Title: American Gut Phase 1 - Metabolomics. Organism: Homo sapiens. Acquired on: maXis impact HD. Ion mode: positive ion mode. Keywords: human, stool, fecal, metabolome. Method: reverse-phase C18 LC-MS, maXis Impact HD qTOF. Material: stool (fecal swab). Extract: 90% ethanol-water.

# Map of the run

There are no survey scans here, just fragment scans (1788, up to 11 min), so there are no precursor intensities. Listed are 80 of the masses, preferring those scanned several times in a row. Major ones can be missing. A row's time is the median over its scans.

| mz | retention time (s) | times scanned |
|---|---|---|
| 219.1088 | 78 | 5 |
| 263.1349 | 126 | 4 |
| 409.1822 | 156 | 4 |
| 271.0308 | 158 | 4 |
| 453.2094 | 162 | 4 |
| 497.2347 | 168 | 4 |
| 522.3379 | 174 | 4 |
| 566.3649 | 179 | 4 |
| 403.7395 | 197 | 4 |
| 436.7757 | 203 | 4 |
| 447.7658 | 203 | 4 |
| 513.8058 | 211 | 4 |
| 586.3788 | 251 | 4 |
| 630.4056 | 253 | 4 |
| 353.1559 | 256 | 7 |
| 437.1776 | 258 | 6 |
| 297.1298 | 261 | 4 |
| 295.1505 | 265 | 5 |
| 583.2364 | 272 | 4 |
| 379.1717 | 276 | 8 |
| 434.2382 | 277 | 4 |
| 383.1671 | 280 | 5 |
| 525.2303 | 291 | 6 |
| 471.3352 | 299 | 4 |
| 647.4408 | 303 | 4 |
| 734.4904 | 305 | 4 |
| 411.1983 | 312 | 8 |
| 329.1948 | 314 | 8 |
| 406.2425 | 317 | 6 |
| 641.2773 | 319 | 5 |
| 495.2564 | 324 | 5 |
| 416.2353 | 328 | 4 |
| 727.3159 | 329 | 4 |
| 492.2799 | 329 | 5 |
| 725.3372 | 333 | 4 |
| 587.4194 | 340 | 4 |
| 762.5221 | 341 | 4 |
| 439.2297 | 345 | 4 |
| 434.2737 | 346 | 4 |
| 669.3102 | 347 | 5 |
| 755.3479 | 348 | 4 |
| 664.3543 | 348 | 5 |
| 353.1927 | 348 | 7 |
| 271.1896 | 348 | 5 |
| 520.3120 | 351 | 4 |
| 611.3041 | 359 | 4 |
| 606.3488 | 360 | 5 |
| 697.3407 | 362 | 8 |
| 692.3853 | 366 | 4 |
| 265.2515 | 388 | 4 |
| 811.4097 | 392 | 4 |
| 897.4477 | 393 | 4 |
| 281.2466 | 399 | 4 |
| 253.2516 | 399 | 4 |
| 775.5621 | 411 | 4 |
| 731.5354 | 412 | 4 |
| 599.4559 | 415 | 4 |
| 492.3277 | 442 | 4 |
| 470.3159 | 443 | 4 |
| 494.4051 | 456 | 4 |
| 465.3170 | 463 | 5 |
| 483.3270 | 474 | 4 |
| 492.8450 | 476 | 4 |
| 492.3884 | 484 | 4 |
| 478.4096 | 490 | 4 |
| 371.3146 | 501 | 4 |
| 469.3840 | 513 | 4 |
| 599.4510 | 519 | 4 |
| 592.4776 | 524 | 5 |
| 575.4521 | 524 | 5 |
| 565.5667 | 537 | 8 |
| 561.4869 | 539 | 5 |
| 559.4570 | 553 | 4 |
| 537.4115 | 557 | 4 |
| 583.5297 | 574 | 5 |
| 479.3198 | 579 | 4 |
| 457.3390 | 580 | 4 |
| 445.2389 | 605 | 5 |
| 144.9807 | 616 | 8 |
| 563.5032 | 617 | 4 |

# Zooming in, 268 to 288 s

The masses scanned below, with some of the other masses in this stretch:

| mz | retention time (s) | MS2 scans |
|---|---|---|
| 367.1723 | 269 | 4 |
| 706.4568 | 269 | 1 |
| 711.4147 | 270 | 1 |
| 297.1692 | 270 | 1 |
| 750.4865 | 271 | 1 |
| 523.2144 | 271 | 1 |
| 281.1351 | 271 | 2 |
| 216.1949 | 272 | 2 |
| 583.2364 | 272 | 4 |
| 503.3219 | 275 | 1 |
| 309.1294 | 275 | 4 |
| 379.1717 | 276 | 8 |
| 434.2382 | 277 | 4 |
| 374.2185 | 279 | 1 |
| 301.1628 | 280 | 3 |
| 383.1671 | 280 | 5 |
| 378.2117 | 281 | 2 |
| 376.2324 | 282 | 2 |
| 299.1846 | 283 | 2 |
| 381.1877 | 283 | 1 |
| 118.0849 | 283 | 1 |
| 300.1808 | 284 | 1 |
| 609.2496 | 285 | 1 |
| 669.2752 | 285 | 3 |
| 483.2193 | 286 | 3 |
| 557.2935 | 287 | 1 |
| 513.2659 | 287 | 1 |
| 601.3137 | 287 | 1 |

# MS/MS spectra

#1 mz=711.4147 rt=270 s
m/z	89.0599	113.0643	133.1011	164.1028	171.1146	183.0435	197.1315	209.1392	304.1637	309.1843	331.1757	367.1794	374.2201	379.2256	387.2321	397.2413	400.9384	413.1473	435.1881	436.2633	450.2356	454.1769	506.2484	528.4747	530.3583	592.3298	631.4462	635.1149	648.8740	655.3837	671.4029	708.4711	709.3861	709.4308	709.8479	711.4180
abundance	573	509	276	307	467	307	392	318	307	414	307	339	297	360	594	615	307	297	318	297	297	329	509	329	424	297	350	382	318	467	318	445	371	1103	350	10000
Mass differences fit HPO3 to 631.4462. Low-mass fragments fit 133.1011 C10H13+, 89.0599 C4H9O2+. Possible markers: 89.0599 (polyethylene glycol unit).

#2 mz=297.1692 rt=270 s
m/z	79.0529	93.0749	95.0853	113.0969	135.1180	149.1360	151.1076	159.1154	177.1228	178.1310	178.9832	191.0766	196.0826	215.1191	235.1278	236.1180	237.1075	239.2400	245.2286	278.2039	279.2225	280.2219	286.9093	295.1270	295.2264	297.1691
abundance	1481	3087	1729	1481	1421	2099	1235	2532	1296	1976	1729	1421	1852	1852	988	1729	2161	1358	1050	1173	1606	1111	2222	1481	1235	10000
Ion formula probably C16H25O5+. This scan alone may not settle the call.

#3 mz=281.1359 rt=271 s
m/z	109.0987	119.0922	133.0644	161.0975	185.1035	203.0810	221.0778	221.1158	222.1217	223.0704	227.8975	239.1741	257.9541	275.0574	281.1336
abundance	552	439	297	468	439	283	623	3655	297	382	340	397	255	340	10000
No confident match or formula.

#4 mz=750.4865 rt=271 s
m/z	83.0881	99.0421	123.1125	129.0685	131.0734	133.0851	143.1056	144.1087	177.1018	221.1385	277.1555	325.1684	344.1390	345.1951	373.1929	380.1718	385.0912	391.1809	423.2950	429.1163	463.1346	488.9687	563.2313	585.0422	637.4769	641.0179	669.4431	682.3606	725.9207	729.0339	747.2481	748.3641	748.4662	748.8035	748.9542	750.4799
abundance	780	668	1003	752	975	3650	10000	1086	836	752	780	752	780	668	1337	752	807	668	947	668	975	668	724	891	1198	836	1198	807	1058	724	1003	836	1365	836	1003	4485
Ion formula probably C34H72NO16+. This scan alone may not settle the call.
Candidates for C34H68O16 [M+NH4]+, with the chance of each: CCCCCC(=O)OCCOCCOCCOCCOCCOCCOCCOCCOCCOCCOCCOCCOCCOCCO (in silico) (11%); other (89%)
Peak formulas, by exact mass: 133.0851: C6H13O3+; 143.1056: C8H15O2+; 221.1385: C10H21O5+; 373.1929: C29H25+; 380.1718: C19H26NO7+; 391.1809: C14H31O12+; 423.2950: C21H43O8+; 669.4431: C33H65O13+; 750.4799: C34H72NO16+ precursor

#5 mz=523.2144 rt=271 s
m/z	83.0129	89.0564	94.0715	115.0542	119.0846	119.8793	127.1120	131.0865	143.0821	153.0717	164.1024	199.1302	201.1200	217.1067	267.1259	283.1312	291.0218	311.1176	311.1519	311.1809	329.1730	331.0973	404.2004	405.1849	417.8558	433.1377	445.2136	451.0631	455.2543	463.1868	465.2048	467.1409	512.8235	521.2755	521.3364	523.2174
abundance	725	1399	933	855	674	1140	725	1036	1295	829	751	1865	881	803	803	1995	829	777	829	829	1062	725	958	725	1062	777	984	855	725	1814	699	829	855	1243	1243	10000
Ion formula probably C24H36NaO11+. This scan alone may not settle the call.

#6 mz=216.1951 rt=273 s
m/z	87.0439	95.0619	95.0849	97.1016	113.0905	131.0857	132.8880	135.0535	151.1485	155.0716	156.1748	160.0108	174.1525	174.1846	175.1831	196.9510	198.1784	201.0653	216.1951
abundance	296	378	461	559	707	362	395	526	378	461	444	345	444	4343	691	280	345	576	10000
C12H26NO2+; most likely C12H25NO2 as [M+H]+. No structure assigned.
Peak formulas, by exact mass: 87.0439: C4H7O2+; 95.0849: C7H11+; 97.1016: C7H13+; 151.1485: C11H19+; 156.1748: C10H22N+ (loss of C2H4O2); 174.1846: C10H24NO+ (loss of C2H2O); 216.1951: C12H26NO2+ precursor

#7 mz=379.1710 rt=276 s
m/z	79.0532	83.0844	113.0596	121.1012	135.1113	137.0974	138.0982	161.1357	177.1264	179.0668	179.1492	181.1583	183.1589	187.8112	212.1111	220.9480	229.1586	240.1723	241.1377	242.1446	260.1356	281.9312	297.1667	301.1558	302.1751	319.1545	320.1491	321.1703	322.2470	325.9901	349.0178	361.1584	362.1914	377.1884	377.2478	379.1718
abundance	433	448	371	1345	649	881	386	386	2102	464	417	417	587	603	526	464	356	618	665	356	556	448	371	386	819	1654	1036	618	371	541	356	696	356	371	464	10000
Composition C18H28NaO7+; not identified further. This scan alone may not settle the call.

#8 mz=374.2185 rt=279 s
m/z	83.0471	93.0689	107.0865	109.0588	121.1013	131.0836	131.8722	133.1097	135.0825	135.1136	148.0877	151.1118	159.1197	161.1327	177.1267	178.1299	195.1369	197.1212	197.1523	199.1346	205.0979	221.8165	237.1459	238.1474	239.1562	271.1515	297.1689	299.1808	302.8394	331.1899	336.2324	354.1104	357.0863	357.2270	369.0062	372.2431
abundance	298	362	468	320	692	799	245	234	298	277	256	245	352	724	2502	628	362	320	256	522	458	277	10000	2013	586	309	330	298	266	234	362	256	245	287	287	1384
Composition C18H32NO7+; not identified further. This scan alone may not settle the call. Much of the strong signal is not assigned to this ion.

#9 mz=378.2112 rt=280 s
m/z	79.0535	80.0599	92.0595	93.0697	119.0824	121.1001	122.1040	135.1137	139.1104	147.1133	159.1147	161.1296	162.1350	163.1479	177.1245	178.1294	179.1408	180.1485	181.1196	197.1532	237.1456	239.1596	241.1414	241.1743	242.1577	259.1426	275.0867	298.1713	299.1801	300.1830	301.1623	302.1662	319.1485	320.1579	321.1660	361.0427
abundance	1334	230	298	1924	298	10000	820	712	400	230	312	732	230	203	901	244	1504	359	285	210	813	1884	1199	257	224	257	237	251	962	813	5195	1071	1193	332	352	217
Composition C17H32NO8+; not identified further. This scan alone may not settle the call.
Peak formulas, by exact mass: 79.0535: C6H7+; 93.0697: C7H9+; 121.1001: C9H13+; 301.1623: C15H25O6+ (loss of C2H7NO2)

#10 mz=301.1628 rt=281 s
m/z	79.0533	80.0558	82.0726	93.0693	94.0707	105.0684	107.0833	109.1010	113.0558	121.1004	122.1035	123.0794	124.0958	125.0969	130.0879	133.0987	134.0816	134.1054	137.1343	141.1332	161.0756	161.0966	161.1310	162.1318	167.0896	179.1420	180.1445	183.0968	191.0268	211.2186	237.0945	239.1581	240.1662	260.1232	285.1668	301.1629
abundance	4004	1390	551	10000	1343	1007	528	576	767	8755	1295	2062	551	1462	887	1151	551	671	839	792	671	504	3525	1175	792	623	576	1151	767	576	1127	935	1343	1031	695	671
Composition C15H25O6+; not identified further. This scan alone may not settle the call.
Peak formulas, by exact mass: 79.0533: C6H7+; 93.0693: C7H9+; 109.1010: C8H13+; 121.1004: C9H13+; 123.0794: C8H11O+; 161.0966: C11H13O+; 179.1420: C12H19O+; 301.1629: C15H25O6+ precursor

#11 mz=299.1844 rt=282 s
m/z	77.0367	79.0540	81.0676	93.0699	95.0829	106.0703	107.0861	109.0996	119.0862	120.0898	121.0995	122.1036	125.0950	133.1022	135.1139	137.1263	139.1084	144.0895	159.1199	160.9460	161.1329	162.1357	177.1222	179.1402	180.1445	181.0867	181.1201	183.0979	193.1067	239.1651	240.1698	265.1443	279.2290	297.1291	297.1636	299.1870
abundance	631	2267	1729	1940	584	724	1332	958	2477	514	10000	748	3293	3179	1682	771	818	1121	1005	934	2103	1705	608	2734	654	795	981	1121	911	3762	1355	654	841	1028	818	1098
Composition C16H27O5+; not identified further. This scan alone may not settle the call.

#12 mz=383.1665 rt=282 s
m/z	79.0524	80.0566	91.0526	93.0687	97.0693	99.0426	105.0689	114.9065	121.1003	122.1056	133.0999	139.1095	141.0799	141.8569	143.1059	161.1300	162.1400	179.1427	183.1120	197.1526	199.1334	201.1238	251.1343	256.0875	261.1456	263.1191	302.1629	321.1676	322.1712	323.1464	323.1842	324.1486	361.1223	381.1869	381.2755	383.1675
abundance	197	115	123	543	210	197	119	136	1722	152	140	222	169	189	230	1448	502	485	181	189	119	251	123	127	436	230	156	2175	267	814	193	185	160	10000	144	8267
C17H28NaO8+; most likely C17H28O8 as [M+Na]+. No structure assigned.

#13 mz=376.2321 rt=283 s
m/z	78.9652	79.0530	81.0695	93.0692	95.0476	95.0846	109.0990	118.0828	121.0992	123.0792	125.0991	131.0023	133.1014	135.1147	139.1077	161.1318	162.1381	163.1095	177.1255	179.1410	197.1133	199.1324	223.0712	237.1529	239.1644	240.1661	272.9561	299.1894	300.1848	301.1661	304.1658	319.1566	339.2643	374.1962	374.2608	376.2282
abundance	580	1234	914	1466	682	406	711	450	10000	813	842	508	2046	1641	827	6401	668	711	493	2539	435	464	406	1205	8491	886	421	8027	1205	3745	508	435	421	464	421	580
Composition C18H34NO7+; not identified further. This scan alone may not settle the call. Much of the strong signal is not assigned to this ion.

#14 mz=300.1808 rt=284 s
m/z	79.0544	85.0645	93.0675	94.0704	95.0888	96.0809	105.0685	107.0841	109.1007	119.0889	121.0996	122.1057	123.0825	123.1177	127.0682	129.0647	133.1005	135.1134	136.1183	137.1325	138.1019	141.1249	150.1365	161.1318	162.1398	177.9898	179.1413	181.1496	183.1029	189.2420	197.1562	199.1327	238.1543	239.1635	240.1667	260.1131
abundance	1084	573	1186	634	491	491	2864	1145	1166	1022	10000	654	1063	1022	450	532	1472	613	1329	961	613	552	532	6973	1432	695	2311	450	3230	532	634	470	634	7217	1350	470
Ion formula probably C15H26NO5+.

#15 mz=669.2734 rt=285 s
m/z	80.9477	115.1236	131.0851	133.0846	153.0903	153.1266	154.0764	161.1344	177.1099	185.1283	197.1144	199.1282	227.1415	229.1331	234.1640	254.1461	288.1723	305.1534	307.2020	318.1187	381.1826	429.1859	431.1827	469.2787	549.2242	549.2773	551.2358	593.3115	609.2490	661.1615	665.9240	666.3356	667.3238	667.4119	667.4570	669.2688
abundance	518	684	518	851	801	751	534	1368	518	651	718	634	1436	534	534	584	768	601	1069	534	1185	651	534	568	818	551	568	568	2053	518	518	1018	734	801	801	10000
Mass differences fit C2H4O2 to 609.2490. Low-mass fragments fit 131.0851 C10H11+, 115.1236 C6H15N2+.

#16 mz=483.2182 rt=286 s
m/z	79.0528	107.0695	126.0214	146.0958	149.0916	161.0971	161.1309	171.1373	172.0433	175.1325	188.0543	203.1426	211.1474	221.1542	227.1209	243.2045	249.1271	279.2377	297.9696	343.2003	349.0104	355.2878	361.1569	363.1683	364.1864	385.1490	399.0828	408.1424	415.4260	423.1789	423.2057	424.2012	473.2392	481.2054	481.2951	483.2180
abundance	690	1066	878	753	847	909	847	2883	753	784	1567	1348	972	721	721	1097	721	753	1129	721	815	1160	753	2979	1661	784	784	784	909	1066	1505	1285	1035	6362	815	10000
Low-mass fragments fit 149.0916 C5H13N2O3+, 146.0958 C10H12N+, 107.0695 C4H11O3+.

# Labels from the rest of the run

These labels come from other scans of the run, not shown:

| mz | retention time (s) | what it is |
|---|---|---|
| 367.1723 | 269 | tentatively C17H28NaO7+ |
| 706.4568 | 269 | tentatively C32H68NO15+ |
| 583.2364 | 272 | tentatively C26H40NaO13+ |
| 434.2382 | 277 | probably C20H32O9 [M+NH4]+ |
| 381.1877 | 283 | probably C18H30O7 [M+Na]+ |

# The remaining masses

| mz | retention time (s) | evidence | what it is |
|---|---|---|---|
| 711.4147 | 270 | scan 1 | unassigned |
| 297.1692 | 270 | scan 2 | tentatively C16H25O5+ |
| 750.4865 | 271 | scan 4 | tentatively C34H72NO16+ |
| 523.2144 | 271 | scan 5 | tentatively C24H36NaO11+ |
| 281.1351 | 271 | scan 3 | unassigned |
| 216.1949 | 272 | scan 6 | probably C12H25NO2 [M+H]+ |
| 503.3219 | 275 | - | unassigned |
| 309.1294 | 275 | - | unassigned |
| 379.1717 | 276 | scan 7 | probably C18H28NaO7+ |
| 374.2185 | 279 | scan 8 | probably C18H32NO7+ (the spectrum may be mixed) |
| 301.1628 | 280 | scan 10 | probably C15H25O6+ |
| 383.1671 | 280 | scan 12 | probably C17H28O8 [M+Na]+ |
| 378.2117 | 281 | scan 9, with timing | probably [M+NH4]+ of the molecule that gives 383.1671 (C17H28O8) |
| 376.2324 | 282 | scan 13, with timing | probably [M+NH4]+ of the molecule that gives 381.1877 (C18H30O7) |
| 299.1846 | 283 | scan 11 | probably C16H27O5+ |
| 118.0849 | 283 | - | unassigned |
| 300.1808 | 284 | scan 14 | tentatively C15H26NO5+ |
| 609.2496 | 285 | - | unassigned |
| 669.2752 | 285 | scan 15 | unassigned |
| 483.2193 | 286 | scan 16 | unassigned |
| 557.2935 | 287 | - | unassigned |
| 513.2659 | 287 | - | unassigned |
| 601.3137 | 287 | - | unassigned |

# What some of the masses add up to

- At 280 s, 2 masses probably come from one molecule, C17H28O8: 383.1671 [M+Na]+ and 378.2117 [M+NH4]+.
- At 283 s, 2 masses probably come from one molecule, C18H30O7: 381.1877 [M+Na]+ and 376.2324 [M+NH4]+.